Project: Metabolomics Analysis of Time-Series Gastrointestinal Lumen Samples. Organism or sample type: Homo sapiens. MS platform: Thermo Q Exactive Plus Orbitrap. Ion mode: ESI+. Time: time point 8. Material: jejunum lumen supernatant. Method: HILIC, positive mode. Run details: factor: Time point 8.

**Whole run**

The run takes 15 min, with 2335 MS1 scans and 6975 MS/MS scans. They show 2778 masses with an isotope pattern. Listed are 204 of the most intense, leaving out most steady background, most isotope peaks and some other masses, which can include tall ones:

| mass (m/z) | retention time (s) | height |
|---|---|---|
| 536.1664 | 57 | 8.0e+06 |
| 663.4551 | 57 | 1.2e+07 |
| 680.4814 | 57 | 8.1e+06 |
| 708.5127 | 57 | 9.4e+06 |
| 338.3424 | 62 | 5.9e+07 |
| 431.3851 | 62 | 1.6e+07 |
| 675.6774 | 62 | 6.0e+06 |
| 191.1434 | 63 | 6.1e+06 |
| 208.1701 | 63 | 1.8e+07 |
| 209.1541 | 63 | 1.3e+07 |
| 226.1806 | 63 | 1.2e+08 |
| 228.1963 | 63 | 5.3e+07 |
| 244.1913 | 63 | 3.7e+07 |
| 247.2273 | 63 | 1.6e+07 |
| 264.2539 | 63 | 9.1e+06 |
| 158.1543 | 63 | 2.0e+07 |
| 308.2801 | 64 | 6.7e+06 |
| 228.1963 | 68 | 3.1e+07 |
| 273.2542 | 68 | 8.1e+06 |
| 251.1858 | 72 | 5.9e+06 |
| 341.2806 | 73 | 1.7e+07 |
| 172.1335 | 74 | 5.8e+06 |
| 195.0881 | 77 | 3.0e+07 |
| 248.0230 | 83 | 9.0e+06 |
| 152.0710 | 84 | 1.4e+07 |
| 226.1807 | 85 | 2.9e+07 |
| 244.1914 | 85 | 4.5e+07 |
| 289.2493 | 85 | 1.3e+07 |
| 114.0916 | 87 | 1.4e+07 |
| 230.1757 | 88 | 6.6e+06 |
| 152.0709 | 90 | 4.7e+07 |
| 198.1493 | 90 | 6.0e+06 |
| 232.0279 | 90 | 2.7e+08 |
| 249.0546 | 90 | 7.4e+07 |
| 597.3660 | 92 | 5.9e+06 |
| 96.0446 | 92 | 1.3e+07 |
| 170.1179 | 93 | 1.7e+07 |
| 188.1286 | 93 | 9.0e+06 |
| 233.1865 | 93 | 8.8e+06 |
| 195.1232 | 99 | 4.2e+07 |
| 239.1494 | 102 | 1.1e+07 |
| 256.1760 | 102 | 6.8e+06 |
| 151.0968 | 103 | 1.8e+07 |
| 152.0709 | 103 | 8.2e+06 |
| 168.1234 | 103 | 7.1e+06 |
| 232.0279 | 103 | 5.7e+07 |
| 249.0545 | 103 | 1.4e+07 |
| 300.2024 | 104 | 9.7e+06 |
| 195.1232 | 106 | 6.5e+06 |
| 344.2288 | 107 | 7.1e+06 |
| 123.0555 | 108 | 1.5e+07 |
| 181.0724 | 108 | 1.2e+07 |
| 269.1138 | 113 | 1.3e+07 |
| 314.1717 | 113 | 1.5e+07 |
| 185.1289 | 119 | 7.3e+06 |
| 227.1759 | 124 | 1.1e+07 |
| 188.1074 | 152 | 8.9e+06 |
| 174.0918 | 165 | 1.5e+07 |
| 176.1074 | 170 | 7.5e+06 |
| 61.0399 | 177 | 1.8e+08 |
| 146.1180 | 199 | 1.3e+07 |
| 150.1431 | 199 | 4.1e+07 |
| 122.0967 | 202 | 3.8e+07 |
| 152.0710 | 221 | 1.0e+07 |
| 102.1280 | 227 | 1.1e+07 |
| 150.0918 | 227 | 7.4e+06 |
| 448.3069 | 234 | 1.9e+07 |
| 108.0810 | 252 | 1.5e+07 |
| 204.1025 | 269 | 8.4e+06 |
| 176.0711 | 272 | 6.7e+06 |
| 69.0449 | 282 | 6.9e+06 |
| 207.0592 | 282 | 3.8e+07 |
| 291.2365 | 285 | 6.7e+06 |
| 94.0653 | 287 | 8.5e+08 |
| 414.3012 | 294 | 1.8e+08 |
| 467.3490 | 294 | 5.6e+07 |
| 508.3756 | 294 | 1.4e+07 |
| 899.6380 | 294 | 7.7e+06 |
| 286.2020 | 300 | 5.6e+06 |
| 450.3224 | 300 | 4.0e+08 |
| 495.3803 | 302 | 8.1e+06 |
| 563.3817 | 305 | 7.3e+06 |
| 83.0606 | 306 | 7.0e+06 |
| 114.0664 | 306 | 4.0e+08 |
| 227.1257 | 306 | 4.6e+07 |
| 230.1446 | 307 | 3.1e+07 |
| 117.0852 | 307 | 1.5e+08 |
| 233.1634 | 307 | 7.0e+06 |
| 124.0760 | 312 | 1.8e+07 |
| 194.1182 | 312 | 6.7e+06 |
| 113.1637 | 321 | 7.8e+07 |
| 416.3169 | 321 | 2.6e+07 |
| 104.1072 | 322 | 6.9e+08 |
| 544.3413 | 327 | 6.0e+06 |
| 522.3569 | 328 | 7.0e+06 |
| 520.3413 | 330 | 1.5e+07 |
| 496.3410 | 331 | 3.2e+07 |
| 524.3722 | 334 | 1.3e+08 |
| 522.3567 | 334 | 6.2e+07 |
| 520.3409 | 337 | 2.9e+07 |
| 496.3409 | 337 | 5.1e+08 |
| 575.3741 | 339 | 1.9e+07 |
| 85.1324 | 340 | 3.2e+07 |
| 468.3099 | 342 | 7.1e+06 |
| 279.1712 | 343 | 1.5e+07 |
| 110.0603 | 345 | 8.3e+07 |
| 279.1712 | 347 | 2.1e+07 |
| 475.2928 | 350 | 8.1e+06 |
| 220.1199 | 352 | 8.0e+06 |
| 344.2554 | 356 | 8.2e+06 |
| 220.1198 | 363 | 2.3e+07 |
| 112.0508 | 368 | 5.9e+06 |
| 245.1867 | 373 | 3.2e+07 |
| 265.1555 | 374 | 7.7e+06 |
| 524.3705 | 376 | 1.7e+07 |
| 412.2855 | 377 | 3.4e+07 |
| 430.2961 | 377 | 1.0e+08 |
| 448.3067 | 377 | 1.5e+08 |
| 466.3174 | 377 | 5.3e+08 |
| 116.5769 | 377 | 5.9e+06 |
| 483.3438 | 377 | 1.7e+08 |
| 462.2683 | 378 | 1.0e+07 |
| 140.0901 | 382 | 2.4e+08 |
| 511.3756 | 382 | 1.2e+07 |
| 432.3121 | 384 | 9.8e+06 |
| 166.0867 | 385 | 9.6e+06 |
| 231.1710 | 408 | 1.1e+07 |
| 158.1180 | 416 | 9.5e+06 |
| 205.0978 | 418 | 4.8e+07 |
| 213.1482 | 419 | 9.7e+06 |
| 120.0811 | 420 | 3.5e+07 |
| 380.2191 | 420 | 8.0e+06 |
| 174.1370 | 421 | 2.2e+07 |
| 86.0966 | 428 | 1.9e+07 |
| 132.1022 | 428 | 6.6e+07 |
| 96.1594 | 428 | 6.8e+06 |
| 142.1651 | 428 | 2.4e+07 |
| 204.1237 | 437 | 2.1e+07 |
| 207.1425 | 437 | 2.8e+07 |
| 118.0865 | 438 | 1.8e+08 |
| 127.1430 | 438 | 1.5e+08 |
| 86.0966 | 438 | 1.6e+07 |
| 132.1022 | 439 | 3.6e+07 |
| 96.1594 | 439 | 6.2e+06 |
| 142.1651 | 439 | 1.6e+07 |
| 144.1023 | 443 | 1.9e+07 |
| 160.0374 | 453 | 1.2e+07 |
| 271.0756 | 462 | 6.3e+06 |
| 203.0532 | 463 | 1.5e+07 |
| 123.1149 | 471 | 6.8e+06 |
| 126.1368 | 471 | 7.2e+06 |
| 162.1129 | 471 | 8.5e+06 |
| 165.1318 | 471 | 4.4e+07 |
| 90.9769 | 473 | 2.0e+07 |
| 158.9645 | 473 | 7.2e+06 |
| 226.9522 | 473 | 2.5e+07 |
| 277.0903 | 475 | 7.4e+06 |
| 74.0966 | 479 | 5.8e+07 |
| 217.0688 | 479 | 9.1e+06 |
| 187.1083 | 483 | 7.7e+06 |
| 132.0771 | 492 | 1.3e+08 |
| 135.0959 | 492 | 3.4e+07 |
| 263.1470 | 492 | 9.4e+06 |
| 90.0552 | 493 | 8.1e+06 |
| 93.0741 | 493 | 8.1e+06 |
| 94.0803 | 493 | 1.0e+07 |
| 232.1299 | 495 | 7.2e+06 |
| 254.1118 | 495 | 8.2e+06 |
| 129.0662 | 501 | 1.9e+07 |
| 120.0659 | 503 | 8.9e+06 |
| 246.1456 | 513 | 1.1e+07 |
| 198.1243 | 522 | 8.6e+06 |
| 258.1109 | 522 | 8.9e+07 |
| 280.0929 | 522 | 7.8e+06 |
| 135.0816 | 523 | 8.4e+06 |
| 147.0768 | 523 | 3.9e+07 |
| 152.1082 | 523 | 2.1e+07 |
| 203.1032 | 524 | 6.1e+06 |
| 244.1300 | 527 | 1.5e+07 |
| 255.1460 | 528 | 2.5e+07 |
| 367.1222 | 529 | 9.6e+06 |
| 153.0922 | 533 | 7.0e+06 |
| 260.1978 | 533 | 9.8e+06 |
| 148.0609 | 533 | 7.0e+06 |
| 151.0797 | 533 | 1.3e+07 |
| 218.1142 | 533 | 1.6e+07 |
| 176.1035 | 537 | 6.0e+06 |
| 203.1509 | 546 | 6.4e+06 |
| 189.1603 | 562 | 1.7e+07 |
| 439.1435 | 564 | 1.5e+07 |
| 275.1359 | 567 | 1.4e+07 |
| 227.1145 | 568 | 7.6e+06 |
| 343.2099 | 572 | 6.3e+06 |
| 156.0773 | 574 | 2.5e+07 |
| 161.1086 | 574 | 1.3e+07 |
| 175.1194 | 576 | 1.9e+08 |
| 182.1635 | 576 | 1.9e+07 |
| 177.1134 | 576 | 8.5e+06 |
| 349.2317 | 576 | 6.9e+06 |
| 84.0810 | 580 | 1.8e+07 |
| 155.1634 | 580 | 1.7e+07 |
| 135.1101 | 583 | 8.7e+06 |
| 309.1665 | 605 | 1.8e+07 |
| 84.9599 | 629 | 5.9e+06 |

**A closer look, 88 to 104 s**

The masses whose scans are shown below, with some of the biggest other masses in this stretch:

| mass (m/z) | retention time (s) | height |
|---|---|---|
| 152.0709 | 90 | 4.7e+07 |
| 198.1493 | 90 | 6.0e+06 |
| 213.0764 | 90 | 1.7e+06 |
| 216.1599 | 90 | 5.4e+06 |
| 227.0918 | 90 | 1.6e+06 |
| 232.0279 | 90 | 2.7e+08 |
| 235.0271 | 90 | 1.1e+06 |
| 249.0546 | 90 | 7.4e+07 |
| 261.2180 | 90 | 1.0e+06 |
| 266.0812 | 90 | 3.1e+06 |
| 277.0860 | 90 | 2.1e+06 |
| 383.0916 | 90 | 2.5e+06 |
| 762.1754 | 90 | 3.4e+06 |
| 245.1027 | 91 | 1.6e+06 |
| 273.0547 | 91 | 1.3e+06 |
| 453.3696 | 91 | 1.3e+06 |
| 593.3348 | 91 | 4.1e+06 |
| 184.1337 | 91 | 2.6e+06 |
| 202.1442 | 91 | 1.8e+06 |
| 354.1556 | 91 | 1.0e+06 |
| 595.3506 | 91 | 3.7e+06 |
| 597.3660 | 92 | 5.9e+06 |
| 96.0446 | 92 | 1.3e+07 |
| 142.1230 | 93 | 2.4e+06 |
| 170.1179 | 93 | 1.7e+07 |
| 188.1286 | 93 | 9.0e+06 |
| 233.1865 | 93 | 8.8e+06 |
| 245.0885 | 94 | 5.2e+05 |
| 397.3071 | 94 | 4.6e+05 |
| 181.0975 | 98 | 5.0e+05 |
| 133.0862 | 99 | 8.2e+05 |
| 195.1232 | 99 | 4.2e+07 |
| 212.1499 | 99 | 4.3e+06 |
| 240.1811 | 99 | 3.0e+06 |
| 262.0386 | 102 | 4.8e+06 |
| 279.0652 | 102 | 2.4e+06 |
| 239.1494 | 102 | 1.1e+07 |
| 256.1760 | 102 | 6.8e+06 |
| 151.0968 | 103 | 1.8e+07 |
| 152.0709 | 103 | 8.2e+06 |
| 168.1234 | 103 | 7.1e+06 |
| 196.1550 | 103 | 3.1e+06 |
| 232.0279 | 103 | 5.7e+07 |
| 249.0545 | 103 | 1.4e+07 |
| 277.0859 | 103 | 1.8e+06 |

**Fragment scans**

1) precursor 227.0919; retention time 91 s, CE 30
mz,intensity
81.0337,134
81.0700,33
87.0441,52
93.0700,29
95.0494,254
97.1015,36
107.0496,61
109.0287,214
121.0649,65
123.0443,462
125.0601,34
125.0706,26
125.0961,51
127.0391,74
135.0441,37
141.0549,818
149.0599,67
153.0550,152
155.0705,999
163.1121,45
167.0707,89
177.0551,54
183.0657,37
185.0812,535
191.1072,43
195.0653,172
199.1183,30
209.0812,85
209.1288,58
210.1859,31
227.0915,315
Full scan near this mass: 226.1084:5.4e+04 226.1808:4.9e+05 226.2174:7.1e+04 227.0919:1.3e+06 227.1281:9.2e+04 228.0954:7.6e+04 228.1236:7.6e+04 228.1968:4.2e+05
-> Ion formula C11H15O5+; adduct and structure open.
Peak assignments: m/z 81.0337 C5H5O+; m/z 87.0441 C4H7O2+; m/z 95.0494 C6H7O+; m/z 107.0496 C7H7O+; m/z 109.0287 C6H5O2+; m/z 121.0649 C8H9O+; m/z 123.0443 C7H7O2+; m/z 125.0961 C8H13O+; m/z 127.0391 C6H7O3+; m/z 141.0549 C7H9O3+ loss of C4H6O2; m/z 149.0599 C9H9O2+ loss of C2H6O3; m/z 153.0550 C8H9O3+ loss of C3H6O2; m/z 155.0705 C8H11O3+ loss of C3H4O2; m/z 167.0707 C9H11O3+ loss of C2H4O2; m/z 177.0551 C10H9O3+; m/z 185.0812 C9H13O4+ loss of C2H2O; m/z 195.0653 C10H11O4+ loss of CH4O; m/z 209.0812 C11H13O4+ loss of H2O; m/z 227.0915 precursor

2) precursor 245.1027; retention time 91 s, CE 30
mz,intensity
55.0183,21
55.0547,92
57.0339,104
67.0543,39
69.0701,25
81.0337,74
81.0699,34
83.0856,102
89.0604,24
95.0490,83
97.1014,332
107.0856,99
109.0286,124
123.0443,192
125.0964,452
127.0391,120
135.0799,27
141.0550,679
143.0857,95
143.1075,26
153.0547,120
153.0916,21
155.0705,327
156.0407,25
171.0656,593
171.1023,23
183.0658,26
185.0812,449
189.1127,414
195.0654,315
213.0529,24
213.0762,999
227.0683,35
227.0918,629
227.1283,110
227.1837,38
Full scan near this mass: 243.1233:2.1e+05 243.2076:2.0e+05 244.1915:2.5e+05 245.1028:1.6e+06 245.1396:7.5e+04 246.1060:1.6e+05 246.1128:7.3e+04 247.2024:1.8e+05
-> Tentative composition C11H17O6+.
Peak assignments: m/z 55.0547 C4H7+; m/z 57.0339 C3H5O+; m/z 81.0337 C5H5O+; m/z 83.0856 C6H11+; m/z 95.0490 C6H7O+; m/z 97.1014 C7H13+; m/z 107.0856 C8H11+; m/z 109.0286 C6H5O2+; m/z 123.0443 C7H7O2+; m/z 125.0964 C8H13O+; m/z 127.0391 C6H7O3+; m/z 141.0550 C7H9O3+; m/z 153.0547 C8H9O3+ loss of C3H8O3; m/z 155.0705 C8H11O3+ loss of C3H6O3; m/z 171.0656 C8H11O4+ loss of C3H6O2; m/z 185.0812 C9H13O4+ loss of C2H4O2; m/z 189.1127 C9H17O4+ loss of C2O2; m/z 195.0654 C10H11O4+; m/z 213.0762 C10H13O5+ loss of CH4O; m/z 227.0918 C11H15O5+ loss of H2O
Chance of each structure for C11H16O6 [M+H]+: dimethyl 3,3-diacetylpentanedioate, COC(=O)CC(CC(=O)OC)(C(C)=O)C(C)=O 0.10; none of these 0.90

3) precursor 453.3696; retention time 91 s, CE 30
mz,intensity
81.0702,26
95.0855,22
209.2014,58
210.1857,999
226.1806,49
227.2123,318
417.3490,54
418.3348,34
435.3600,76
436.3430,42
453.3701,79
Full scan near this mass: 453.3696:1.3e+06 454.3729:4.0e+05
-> Tentative composition C26H49N2O4+.
Peak assignments: m/z 209.2014 C13H25N2+; m/z 210.1857 C13H24NO+; m/z 226.1806 C13H24NO2+; m/z 227.2123 C13H27N2O+; m/z 417.3490 C26H45N2O2+ loss of 2 H2O; m/z 435.3600 C26H47N2O3+ loss of H2O; m/z 436.3430 C26H46NO4+ loss of NH3; m/z 453.3701 precursor

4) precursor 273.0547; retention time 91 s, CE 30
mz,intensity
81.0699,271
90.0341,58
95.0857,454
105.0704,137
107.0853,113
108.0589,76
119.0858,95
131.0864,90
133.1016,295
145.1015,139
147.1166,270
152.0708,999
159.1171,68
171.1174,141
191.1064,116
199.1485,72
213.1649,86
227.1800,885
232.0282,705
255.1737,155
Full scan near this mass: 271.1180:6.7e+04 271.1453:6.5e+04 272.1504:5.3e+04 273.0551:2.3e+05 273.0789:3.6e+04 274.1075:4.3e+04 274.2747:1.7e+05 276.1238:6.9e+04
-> [M+CH3CN+H]+ of C8H9NO5S; best candidate, uncertain: Paracetamol sulfate, CC(=O)Nc1ccc(OS(=O)(=O)O)cc1. Another ion of the same compound would help confirm this.
Peak assignments: m/z 81.0699 C6H9+; m/z 90.0341 C6H4N+; m/z 95.0857 C7H11+; m/z 105.0704 C8H9+; m/z 107.0853 C8H11+; m/z 119.0858 C9H11+; m/z 131.0864 C10H11+; m/z 133.1016 C10H13+; m/z 152.0708 C8H10NO2+; m/z 232.0282 C8H10NO5S+ loss of C2H3N

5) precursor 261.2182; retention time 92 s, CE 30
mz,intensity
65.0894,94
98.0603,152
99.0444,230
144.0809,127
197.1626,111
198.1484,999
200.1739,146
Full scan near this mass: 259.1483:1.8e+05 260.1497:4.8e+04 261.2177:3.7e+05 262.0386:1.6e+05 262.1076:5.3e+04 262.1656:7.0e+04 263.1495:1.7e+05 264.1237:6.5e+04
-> Ion formula C13H29N2O3+; adduct and structure open. Another ion of the same compound would help confirm this.
Peak assignments: m/z 98.0603 C5H8NO+; m/z 99.0444 C5H7O2+; m/z 198.1484 C11H20NO2+

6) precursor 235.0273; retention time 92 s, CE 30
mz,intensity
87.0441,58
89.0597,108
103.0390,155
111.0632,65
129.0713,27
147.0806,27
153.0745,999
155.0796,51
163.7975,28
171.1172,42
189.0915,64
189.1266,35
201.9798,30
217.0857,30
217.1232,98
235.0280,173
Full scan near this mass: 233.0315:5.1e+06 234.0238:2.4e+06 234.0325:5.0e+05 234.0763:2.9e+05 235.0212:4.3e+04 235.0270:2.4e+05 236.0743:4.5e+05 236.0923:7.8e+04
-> Small ions: 103.0390 C4H7O3+, 89.0597 C4H9O2+, 87.0441 C4H7O2+. No confident formula. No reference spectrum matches.

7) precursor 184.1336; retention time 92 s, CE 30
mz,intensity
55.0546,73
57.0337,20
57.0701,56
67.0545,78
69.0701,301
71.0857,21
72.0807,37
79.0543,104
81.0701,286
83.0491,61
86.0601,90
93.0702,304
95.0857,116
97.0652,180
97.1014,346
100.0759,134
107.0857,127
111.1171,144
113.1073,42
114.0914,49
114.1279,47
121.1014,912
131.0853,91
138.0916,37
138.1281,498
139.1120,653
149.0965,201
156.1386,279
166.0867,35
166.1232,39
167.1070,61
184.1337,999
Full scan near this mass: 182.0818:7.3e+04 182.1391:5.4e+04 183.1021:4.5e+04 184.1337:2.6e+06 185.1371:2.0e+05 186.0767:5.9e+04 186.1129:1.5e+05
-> Ion formula C10H18NO2+; adduct and structure open.
Peak assignments: m/z 55.0546 C4H7+; m/z 57.0701 C4H9+; m/z 67.0545 C5H7+; m/z 69.0701 C5H9+; m/z 72.0807 C4H10N+; m/z 79.0543 C6H7+; m/z 81.0701 C6H9+; m/z 83.0491 C5H7O+; m/z 86.0601 C4H8NO+ loss of C6H10O; m/z 93.0702 C7H9+ loss of C3H9NO2; m/z 95.0857 C7H11+ loss of C3H7NO2; m/z 97.0652 C6H9O+ loss of C4H9NO; m/z 97.1014 C7H13+ loss of C3H5NO2; m/z 100.0759 C5H10NO+ loss of C5H8O; m/z 107.0857 C8H11+ loss of C2H7NO2; m/z 111.1171 C8H15+ loss of C2H3NO2; m/z 114.0914 C6H12NO+ loss of C4H6O; m/z 114.1279 C7H16N+ loss of C3H2O2; m/z 121.1014 C9H13+ loss of CH5NO2; m/z 131.0853 C10H11+ loss of 2 H2O + NH3; m/z 138.0916 C8H12NO+ loss of C2H6O; m/z 138.1281 C9H16N+ loss of CH2O2; m/z 139.1120 C9H15O+ loss of CH3NO; m/z 149.0965 C10H13O+ loss of H2O + NH3; m/z 156.1386 C9H18NO+ loss of CO; m/z 166.1232 C10H16NO+ loss of H2O; m/z 167.1070 C10H15O2+ loss of NH3; m/z 184.1337 precursor

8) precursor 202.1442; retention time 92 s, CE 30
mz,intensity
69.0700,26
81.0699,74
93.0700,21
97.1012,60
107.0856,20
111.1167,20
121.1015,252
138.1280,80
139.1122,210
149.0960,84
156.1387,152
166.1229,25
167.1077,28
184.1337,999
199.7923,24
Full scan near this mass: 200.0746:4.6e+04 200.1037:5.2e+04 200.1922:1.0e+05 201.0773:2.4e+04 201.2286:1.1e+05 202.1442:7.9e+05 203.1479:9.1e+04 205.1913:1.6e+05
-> [M+H]+ of C10H19NO3; best candidate, uncertain: 10-amino-10-oxodecanoic acid, NC(=O)CCCCCCCCC(=O)O. Class: Fatty Acyls.
Peak assignments: m/z 81.0699 C6H9+; m/z 97.1012 C7H13+; m/z 121.1015 C9H13+; m/z 138.1280 C9H16N+ loss of CH2O2 + H2O; m/z 139.1122 C9H15O+ loss of CH5NO2; m/z 149.0960 C10H13O+ loss of 2 H2O + NH3; m/z 156.1387 C9H18NO+ loss of CH2O2; m/z 184.1337 C10H18NO2+ loss of H2O
Chance of each structure for C10H19NO3 [M+H]+: 10-amino-10-oxodecanoic acid, NC(=O)CCCCCCCCC(=O)O 0.62; 8-amino-3,6-dimethyl-8-oxooctanoic acid, CC(CCC(C)CC(=O)O)CC(N)=O 0.08; none of these 0.30

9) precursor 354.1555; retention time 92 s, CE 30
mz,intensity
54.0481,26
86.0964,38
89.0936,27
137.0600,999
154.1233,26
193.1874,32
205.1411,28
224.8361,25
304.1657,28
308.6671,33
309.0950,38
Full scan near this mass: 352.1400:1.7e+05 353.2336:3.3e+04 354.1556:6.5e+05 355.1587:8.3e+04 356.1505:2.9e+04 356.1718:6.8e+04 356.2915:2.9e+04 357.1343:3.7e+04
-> Small ions: 137.0600 C8H9O2+. Formula candidates: C17H24NO7+ 0.69. The first would be C17H20O7 as [M+NH4]+. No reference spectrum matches.

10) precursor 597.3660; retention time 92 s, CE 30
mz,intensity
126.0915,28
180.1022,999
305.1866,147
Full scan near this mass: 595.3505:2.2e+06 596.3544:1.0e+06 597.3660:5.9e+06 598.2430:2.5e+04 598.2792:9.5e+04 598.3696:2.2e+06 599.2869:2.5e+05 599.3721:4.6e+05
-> Likely Stercobilinogen, CCC1C(=O)NC(Cc2[nH]c(Cc3[nH]c(CC4NC(=O)C(C)C4CC)c(C)c3CCC(=O)O)c(CCC(=O)O)c2C)C1C (C33H48N4O6, [M+H]+).
Peak assignments: m/z 180.1022 C10H14NO2+; m/z 305.1866 C17H25N2O3+
Chance of each structure for C33H48N4O6 [M+H]+: Stercobilinogen, CCC1C(=O)NC(Cc2[nH]c(Cc3[nH]c(CC4NC(=O)C(C)C4CC)c(C)c3CCC(=O)O)c(CCC(=O)O)c2C)C1C 0.76; none of these 0.24

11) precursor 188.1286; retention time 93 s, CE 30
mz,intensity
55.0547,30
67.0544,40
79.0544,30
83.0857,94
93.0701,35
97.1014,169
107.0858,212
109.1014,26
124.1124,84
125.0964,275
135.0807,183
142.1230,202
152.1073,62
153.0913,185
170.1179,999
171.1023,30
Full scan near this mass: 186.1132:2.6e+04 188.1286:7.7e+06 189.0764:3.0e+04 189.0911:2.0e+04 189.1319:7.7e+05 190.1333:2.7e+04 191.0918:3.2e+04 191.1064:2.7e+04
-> C9H18NO3+; most likely C9H17NO3 as [M+H]+. No structure assigned. Class: Fatty Acyls.
Peak assignments: m/z 83.0857 C6H11+; m/z 97.1014 C7H13+ loss of C2H5NO3; m/z 107.0858 C8H11+; m/z 124.1124 C8H14N+ loss of CH2O2 + H2O; m/z 125.0964 C8H13O+ loss of CH5NO2; m/z 135.0807 C9H11O+ loss of 2 H2O + NH3; m/z 142.1230 C8H16NO+ loss of CH2O2; m/z 152.1073 C9H14NO+ loss of 2 H2O; m/z 153.0913 C9H13O2+ loss of H2O + NH3; m/z 170.1179 C9H16NO2+ loss of H2O
Chance of each structure for C9H17NO3 [M+H]+: 9-amino-9-oxononanoic acid, NC(=O)CCCCCCCC(=O)O 0.33; 8-amino-7-oxononanoic acid, CC(N)C(=O)CCCCCC(=O)O 0.07; 8-amino-2-methyl-8-oxooctanoic acid, CC(CCCCCC(N)=O)C(=O)O 0.05; none of these 0.55

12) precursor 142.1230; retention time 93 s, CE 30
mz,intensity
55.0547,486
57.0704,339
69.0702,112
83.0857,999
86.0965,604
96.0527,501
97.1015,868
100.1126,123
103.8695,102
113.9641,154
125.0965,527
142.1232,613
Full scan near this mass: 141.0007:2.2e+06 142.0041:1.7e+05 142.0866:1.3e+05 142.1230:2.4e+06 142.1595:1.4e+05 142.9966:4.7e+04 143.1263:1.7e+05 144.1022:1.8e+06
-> Elutes with scan 11, which has this ion among its fragments, so it may be a piece formed before the scan. Going by this scan only: Ion formula C8H16NO+; adduct and structure open.
Peak assignments: m/z 55.0547 C4H7+ loss of C4H9NO; m/z 57.0704 C4H9+ loss of C4H7NO; m/z 69.0702 C5H9+ loss of C3H7NO; m/z 83.0857 C6H11+ loss of C2H5NO; m/z 86.0965 C5H12N+ loss of C3H4O; m/z 97.1015 C7H13+ loss of CH3NO; m/z 100.1126 C6H14N+ loss of C2H2O; m/z 125.0965 C8H13O+ loss of NH3; m/z 142.1232 precursor

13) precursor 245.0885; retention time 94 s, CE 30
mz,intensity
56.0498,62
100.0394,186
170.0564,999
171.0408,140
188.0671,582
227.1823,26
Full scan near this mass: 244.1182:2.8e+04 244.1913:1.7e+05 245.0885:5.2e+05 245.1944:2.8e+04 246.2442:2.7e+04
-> C8H13N4O5+; most likely C8H12N4O5 as [M+H]+. No structure assigned. Class: Carboxylic acids and derivatives.
Peak assignments: m/z 56.0498 C3H6N+; m/z 100.0394 C4H6NO2+; m/z 170.0564 C6H8N3O3+ loss of C2H5NO2; m/z 171.0408 C6H7N2O4+ loss of C2H6N2O; m/z 188.0671 C6H10N3O4+ loss of C2H3NO

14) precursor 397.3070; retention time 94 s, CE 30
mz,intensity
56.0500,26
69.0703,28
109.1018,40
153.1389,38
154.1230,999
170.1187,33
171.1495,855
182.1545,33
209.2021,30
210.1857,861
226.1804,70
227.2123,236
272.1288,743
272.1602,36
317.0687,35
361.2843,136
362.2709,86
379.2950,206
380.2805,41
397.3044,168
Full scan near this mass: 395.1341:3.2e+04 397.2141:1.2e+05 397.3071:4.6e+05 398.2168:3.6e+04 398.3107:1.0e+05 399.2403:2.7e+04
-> Ion formula C22H41N2O4+; adduct and structure open.
Peak assignments: m/z 109.1018 C8H13+; m/z 154.1230 C9H16NO+; m/z 171.1495 C9H19N2O+; m/z 210.1857 C13H24NO+; m/z 226.1804 C13H24NO2+; m/z 227.2123 C13H27N2O+; m/z 362.2709 C22H36NO3+ loss of H2O + NH3; m/z 380.2805 C22H38NO4+ loss of NH3; m/z 397.3044 precursor

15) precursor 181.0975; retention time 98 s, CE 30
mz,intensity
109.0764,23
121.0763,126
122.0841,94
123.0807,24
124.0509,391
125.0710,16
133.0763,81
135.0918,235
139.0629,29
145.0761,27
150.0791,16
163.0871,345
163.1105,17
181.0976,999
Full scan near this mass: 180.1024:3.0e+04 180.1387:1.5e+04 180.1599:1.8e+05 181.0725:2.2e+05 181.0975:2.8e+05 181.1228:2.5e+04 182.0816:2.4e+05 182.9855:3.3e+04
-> Ion formula C9H13N2O2+; adduct and structure open.
Peak assignments: m/z 109.0764 C6H9N2+ loss of C3H4O2; m/z 121.0763 C7H9N2+ loss of C2H4O2; m/z 122.0841 C7H10N2+•; m/z 125.0710 C6H9N2O+ loss of C3H4O; m/z 133.0763 C8H9N2+ loss of CH4O2; m/z 135.0918 C8H11N2+ loss of CH2O2; m/z 145.0761 C9H9N2+ loss of 2 H2O; m/z 163.0871 C9H11N2O+ loss of H2O; m/z 181.0976 precursor

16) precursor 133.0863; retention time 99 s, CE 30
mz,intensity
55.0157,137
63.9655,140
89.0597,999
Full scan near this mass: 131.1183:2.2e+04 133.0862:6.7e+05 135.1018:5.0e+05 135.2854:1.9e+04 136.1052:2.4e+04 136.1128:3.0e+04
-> Ion formula C6H13O3+; adduct and structure open. May be an in-source fragment.
Peak assignments: m/z 89.0597 C4H9O2+ loss of C2H4O

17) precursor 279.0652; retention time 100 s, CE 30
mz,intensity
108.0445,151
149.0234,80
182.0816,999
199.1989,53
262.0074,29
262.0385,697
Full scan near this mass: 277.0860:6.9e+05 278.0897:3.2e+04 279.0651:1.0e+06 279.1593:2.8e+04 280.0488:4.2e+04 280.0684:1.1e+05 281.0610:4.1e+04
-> C9H15N2O6S+; most likely C9H11NO6S as [M+NH4]+. No structure assigned. Class: Organic sulfuric acids and derivatives.
Peak assignments: m/z 108.0445 C6H6NO+; m/z 149.0234 C8H5O3+; m/z 182.0816 C9H12NO3+ loss of H3NO3S; m/z 262.0385 C9H12NO6S+ loss of NH3
Chance of each structure for C9H11NO6S [M+NH4]+: (4-acetamido-2-methoxyphenyl) hydrogen sulfate, COc1cc(NC(C)=O)ccc1OS(=O)(=O)O 0.21; COc1ccc(NC(C)=O)cc1OS(=O)(=O)O (in silico) 0.09; 2-methoxyacetaminophen sulfate, COc1cc(OS(=O)(=O)O)ccc1NC(C)=O 0.04; none of these 0.66

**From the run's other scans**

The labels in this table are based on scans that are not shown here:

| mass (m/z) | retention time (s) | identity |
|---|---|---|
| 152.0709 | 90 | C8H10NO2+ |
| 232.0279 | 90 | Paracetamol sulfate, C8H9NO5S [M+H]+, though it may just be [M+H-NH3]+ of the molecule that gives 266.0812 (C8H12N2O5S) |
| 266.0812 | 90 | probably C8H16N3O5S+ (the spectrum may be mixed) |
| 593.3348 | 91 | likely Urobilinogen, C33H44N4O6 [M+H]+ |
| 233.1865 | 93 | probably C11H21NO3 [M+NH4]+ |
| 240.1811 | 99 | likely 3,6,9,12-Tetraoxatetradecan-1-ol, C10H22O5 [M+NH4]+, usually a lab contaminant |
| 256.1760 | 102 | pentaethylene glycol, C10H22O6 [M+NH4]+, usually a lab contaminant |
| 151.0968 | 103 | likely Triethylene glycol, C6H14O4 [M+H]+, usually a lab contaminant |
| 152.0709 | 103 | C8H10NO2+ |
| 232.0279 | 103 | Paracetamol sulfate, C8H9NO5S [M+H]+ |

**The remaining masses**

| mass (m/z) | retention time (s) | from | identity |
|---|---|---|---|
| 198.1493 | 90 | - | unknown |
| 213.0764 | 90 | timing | probably an in-source fragment of the molecule that gives 245.1027 (tentatively C11H17O6+) |
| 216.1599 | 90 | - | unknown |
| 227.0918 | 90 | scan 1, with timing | C11H15O5+, probably an in-source fragment of the molecule that gives 245.1027 (tentatively C11H17O6+) |
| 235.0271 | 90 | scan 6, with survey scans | probably an isotope peak of 232.0279 |
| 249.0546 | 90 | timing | probably [M+NH4]+ of the molecule that gives 232.0279 (Paracetamol sulfate) |
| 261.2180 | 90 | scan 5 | probably C13H29N2O3+ |
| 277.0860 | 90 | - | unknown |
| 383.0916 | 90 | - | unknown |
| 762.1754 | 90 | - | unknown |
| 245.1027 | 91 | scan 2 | tentatively C11H17O6+ |
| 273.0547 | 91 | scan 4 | tentatively Paracetamol sulfate, C8H9NO5S [M+CH3CN+H]+ |
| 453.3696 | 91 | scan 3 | tentatively C26H49N2O4+ |
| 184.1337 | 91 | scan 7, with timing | probably [M+H-H2O]+ of the molecule that gives 202.1442 (tentatively 10-amino-10-oxodecanoic acid) |
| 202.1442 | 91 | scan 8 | tentatively 10-amino-10-oxodecanoic acid, C10H19NO3 [M+H]+ |
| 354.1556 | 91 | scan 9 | unknown |
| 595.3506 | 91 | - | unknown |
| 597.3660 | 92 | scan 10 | likely Stercobilinogen, C33H48N4O6 [M+H]+ |
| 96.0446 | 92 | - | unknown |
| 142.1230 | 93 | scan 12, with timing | C8H16NO+, probably an in-source fragment of the molecule that gives 188.1286 (C9H17NO3) |
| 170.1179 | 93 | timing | probably [M+H-H2O]+ of the molecule that gives 188.1286 (C9H17NO3) |
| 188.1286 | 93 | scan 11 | probably C9H17NO3 [M+H]+ |
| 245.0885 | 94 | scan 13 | probably C8H12N4O5 [M+H]+ |
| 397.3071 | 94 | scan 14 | C22H41N2O4+ |
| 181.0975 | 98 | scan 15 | C9H13N2O2+ |
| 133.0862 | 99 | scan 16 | C6H13O3+ |
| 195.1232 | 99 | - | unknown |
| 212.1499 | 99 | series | likely a PEG-type polymer or detergent, one of a series with steps of C2H4O |
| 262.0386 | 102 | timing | probably [M+H]+ of the molecule that gives 279.0652 (C9H11NO6S) |
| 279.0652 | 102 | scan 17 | probably C9H11NO6S [M+NH4]+ |
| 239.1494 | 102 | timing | probably [M+H]+ of the molecule that gives 256.1760 (pentaethylene glycol), usually a lab contaminant |
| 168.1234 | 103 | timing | probably [M+NH4]+ of the molecule that gives 151.0968 (likely Triethylene glycol), usually a lab contaminant |
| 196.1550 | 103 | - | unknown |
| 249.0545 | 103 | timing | probably [M+NH4]+ of the molecule that gives 232.0279 (Paracetamol sulfate) |
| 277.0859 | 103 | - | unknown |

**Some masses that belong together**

- At 90 s, 2 masses probably come from one molecule, Paracetamol sulfate (C8H9NO5S): 232.0279 [M+H]+ and 249.0546 [M+NH4]+.
- At 91 s, 2 masses probably come from one molecule, tentatively 10-amino-10-oxodecanoic acid (C10H19NO3): 202.1442 [M+H]+ and 184.1337 [M+H-H2O]+.
- At 93 s, 3 masses probably come from one molecule, C9H17NO3: 188.1286 [M+H]+, 170.1179 [M+H-H2O]+ and 142.1230 fragment.
- At 102 s, 2 masses probably come from one molecule, C9H11NO6S: 279.0652 [M+NH4]+ and 262.0386 [M+H]+.
- At 102 s, 2 masses probably come from one molecule, pentaethylene glycol (C10H22O6), usually a lab contaminant: 256.1760 [M+NH4]+ and 239.1494 [M+H]+.
- At 103 s, 2 masses probably come from one molecule, Paracetamol sulfate (C8H9NO5S): 232.0279 [M+H]+ and 249.0545 [M+NH4]+.
- At 103 s, 2 masses probably come from one molecule, likely Triethylene glycol (C6H14O4), usually a lab contaminant: 151.0968 [M+H]+ and 168.1234 [M+NH4]+.